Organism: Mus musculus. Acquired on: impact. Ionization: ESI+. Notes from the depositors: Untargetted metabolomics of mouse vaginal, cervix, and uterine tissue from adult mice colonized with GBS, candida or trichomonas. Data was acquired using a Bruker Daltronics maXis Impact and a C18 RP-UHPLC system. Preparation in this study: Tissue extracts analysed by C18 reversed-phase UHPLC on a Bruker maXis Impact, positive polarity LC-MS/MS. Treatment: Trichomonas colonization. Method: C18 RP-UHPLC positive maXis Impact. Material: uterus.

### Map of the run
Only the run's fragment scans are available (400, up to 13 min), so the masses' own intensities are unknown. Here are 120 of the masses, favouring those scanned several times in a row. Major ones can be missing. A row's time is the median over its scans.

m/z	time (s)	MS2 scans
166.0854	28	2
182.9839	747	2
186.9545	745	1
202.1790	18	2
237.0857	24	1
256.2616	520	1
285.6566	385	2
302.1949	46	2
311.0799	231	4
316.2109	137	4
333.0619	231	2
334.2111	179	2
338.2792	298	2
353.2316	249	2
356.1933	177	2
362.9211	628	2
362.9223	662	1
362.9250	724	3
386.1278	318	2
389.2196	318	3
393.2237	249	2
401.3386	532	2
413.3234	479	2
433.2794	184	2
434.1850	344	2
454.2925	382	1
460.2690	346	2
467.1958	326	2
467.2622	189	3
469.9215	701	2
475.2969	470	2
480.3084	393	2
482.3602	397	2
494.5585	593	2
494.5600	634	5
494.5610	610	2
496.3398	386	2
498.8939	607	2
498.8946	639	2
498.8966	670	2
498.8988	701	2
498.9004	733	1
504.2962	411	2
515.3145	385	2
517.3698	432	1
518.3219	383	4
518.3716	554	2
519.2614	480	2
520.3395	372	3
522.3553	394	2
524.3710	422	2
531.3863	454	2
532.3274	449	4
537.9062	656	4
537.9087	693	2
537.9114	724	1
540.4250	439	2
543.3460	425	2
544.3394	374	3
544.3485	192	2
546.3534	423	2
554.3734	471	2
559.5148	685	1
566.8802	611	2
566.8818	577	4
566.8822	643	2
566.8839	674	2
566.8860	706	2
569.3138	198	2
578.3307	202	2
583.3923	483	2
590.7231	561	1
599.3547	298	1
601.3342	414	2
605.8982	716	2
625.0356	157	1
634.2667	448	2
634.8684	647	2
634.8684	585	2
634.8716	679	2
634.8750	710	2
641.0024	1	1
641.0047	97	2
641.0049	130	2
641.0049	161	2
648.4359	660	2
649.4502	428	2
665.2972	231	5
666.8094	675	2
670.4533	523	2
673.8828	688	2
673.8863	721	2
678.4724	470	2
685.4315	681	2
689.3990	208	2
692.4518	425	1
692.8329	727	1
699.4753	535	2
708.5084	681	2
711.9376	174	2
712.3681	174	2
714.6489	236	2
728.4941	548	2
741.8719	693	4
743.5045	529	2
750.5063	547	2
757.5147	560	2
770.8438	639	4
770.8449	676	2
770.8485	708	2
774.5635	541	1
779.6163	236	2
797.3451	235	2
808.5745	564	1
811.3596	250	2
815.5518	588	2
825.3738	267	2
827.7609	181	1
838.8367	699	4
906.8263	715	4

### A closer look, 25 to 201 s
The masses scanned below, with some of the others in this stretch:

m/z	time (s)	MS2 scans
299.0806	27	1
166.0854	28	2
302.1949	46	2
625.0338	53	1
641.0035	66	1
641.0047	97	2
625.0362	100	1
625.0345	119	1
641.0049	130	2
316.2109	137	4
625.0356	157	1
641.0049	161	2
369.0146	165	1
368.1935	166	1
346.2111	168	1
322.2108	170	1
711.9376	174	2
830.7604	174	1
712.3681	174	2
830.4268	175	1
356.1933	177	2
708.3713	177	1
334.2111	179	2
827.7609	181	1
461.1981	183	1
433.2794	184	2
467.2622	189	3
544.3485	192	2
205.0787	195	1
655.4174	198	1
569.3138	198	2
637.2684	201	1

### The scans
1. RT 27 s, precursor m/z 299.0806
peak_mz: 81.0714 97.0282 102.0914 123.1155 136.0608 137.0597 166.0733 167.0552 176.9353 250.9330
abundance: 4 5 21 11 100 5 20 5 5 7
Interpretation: Ranked ion formulas (unconfirmed): C11H15N4O4S+, score 0.53. If right, neutral C11H14N4O4S, [M+H]+. Under C11H15N4O4S+: fragment formulas: 136.0608 C4H10NO4+, 102.0914 C5H12NO+. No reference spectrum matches.

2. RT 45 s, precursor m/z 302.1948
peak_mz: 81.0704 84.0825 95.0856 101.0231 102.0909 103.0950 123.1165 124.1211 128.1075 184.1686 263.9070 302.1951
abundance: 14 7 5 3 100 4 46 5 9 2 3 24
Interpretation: Peaks explained: 123.1165 C9H15+, 102.0909 C5H12NO+, 81.0704 C6H9+. Tentatively CC1(C)CC(OC(=O)CCC(=O)O)CC(C)(C)N1CCO (C15H27NO5, [M+H]+).
Chance of each structure for C15H27NO5 [M+H]+: CC1(C)CC(OC(=O)CCC(=O)O)CC(C)(C)N1CCO, p=0.66 | CC1(C)CC(O)CC(C)(C)N1CCOC(=O)CCC(=O)O, p=0.05 | CCON1C(C)(C)CC(OC(=O)CCC(=O)O)CC1(C)C, p=0.04 | CC(O)N1C(C)(C)CC(OC(=O)CCC(=O)O)CC1(C)C, p=0.03 | something else, p=0.22

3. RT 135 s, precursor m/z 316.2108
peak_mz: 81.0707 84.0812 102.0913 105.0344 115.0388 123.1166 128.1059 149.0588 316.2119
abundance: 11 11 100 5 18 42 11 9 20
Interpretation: Assigned product ions: 123.1166 C9H15+, 102.0913 C5H12NO+. C16H30NO5+; most likely C16H29NO5 as [M+H]+. No structure assigned. Likely class: Fatty Acyls.
Chance of each structure for C16H29NO5 [M+H]+: COC(=O)CCC(=O)OCCN1C(C)(C)CC(O)CC1(C)C, p=0.11 | CC1(C)CC(OC(=O)CCCC(=O)O)CC(C)(C)N1CCO (in silico), p=0.03 | COC(=O)CCC(=O)OC1CC(C)(C)N(CCO)C(C)(C)C1 (in silico), p=0.03 | something else, p=0.83

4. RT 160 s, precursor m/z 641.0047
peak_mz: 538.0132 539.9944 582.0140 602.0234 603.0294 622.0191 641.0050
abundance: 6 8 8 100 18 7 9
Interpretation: Likely inorganic or metal-containing ion. A better scan would help confirm this.

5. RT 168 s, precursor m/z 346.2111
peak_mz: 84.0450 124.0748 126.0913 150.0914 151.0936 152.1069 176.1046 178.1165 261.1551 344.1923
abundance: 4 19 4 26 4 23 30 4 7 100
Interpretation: Low-mass fragments fit 152.1069 C9H14NO+, 150.0914 C9H12NO+. No formula scored well. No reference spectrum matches.

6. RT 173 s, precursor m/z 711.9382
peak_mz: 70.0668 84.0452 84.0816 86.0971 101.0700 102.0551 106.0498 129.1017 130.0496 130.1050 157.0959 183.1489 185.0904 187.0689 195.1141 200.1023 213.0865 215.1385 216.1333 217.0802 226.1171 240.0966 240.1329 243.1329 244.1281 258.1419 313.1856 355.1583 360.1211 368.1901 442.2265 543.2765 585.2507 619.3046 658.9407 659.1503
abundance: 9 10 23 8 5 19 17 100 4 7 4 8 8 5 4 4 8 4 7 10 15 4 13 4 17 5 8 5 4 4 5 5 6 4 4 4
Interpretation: Low-mass fragments fit 106.0498 C3H8NO3+, 102.0551 C4H8NO2+, 86.0971 C5H12N+, 84.0816 C5H10N+, 84.0452 C4H6NO+. No formula scored well. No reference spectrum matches.

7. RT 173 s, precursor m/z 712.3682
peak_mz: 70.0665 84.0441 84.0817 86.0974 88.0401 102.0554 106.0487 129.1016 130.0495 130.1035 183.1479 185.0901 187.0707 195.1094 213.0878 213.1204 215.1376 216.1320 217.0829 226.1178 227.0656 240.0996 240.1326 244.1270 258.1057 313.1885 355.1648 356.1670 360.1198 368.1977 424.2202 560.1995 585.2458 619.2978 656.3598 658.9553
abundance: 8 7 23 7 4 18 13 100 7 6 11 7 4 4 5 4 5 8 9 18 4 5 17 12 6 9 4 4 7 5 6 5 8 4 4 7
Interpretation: Low-mass fragments fit 130.0495 C5H8NO3+, 106.0487 C3H8NO3+, 102.0554 C4H8NO2+, 84.0441 C4H6NO+. No formula scored well. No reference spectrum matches.

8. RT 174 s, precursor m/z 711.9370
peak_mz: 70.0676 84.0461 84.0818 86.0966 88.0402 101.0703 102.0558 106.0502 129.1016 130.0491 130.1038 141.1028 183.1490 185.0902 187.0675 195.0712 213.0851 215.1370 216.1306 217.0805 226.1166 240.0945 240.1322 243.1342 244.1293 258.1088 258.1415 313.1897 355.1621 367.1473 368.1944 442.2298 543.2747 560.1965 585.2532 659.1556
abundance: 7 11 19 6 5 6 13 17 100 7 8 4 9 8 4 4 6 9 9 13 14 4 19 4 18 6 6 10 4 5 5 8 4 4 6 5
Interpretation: Low-mass fragments fit 130.0491 C5H8NO3+, 106.0502 C3H8NO3+, 101.0703 C4H9N2O+, 86.0966 C5H12N+. No formula scored well. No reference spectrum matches.

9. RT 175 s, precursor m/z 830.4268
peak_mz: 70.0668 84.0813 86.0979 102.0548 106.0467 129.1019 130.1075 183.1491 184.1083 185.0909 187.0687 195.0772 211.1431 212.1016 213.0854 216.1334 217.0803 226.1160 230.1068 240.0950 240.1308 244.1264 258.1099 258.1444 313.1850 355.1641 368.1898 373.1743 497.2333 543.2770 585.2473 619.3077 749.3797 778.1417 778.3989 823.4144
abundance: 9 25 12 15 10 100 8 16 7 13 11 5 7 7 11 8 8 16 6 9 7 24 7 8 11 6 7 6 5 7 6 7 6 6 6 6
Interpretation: Low-mass fragments fit 102.0548 C4H8NO2+, 84.0813 C5H10N+. No formula scored well. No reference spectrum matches.

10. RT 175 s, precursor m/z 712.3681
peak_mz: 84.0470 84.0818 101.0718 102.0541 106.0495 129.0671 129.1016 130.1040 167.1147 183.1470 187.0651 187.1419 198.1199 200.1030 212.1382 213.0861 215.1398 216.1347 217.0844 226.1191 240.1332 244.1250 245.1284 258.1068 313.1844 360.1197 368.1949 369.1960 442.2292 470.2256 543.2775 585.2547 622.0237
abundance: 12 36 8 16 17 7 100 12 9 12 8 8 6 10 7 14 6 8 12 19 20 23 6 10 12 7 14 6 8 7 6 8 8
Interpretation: Low-mass fragments fit 106.0495 C3H8NO3+, 102.0541 C4H8NO2+. No formula scored well. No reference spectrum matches.

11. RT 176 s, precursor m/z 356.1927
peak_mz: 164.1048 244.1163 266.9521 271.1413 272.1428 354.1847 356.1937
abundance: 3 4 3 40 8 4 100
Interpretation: C18H27N3NaO3+; most likely C18H27N3O3 as [M+Na]+. No structure assigned. Another ion of the same compound would help confirm this.

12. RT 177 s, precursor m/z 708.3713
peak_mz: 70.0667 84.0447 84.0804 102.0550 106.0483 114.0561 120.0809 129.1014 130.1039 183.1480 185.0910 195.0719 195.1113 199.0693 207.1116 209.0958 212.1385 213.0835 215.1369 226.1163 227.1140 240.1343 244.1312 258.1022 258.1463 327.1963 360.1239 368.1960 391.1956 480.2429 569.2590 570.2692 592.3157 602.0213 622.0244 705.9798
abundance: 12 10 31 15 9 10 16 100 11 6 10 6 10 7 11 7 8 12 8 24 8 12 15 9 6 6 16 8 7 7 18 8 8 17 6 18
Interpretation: Low-mass fragments fit 120.0809 C8H10N+, 102.0550 C4H8NO2+, 84.0804 C5H10N+, 84.0447 C4H6NO+. No formula scored well. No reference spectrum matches.

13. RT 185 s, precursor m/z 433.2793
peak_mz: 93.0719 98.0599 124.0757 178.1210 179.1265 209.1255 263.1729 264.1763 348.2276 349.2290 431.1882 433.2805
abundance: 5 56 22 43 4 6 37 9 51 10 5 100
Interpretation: Fragment formulas: 348.2276 C19H30N3O3+, 124.0757 C7H10NO+, 98.0599 C5H8NO+. Tentatively O=C1CCCN1CCC(CC(CCN1CCCC1=O)N1CCCC1=O)N1CCCC1=O (C23H36N4O4, [M+H]+).
Chance of each structure for C23H36N4O4 [M+H]+: O=C1CCCN1CCC(CC(CCN1CCCC1=O)N1CCCC1=O)N1CCCC1=O, p=0.69 | something else, p=0.31

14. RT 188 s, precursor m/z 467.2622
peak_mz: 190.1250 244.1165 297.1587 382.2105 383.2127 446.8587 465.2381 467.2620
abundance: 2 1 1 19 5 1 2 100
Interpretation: Tentative composition C24H36N4NaO4+.
Chance of each structure for C24H36N4O4 [M+Na]+: CCCNC(=O)N(C)CC1Oc2ncc(C3=CCCC3)cc2C(=O)N(C(C)CO)CC1C, p=0.07 | CC(C)NC(=O)N1CCC(CC(=O)O)C(CCN2CC3CC(C2)c2cccc(=O)n2C3)C1, p=0.04 | something else, p=0.89

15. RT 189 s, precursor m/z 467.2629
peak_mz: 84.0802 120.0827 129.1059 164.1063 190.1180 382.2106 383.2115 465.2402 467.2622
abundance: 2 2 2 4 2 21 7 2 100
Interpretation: Assigned product ions: 190.1180 C7H16N3O3+, 164.1063 C10H14NO+, 84.0802 C5H10N+. Tentative composition C24H36N4NaO4+.
Chance of each structure for C24H36N4O4 [M+Na]+: CCCNC(=O)N(C)CC1Oc2ncc(C3=CCCC3)cc2C(=O)N(C(C)CO)CC1C, p=0.11 | CC(C)NC(=O)N(C)CC1Oc2ccc(NC(=O)C3CC3)cc2C(=O)N(C(C)C)CC1C (in silico), p=0.06 | CC(C)NC(=O)N1CCC(CC(=O)O)C(CCN2CC3CC(C2)c2cccc(=O)n2C3)C1, p=0.04 | something else, p=0.79

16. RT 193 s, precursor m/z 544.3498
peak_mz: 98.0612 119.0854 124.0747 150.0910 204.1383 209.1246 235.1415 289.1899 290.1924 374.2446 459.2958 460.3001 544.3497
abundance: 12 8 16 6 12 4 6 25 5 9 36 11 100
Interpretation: Assigned ions: 459.2958 C25H39N4O4+, 289.1899 C17H25N2O2+, 124.0747 C7H10NO+. Tentative composition C29H46N5O5+.
Chance of each structure for C29H45N5O5 [M+H]+: O=C1CCCN1CCC(CC(CC(CCN1CCCC1=O)N1CCCC1=O)N1CCCC1=O)N1CCCC1=O, p=0.31 | something else, p=0.69

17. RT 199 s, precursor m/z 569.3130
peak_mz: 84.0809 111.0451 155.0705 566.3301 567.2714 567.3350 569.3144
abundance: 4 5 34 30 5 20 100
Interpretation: Low-mass fragments fit 155.0705 C8H11O3+, 84.0809 C5H10N+. No formula scored well. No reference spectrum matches.

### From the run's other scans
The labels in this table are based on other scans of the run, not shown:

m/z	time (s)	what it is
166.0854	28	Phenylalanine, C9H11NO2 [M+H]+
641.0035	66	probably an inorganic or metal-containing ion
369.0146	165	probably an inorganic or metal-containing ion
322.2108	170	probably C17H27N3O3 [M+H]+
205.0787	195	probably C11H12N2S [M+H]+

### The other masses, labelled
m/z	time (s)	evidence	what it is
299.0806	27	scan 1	no label
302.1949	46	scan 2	tentatively CC1(C)CC(OC(=O)CCC(=O)O)CC(C)(C)N1CCO, C15H27NO5 [M+H]+, usually a lab contaminant
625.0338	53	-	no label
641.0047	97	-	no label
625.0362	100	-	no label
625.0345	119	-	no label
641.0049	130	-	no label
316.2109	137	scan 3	probably C16H29NO5 [M+H]+
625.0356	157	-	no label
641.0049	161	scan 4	probably an inorganic or metal-containing ion
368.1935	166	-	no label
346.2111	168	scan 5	no label
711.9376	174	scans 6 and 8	no label
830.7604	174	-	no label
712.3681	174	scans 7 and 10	no label
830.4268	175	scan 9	no label
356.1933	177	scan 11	probably C18H27N3O3 [M+Na]+
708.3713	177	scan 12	no label
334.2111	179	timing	probably [M+H]+ of the molecule that gives 356.1933 (C18H27N3O3)
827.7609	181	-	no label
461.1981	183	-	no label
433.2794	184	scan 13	tentatively O=C1CCCN1CCC(CC(CCN1CCCC1=O)N1CCCC1=O)N1CCCC1=O, C23H36N4O4 [M+H]+, usually a lab contaminant
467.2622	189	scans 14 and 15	tentatively C24H36N4NaO4+
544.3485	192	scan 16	tentatively C29H46N5O5+
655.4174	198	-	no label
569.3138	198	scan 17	no label
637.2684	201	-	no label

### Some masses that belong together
- At 177 s, 2 masses probably come from one molecule, C18H27N3O3: 356.1933 [M+Na]+ and 334.2111 [M+H]+.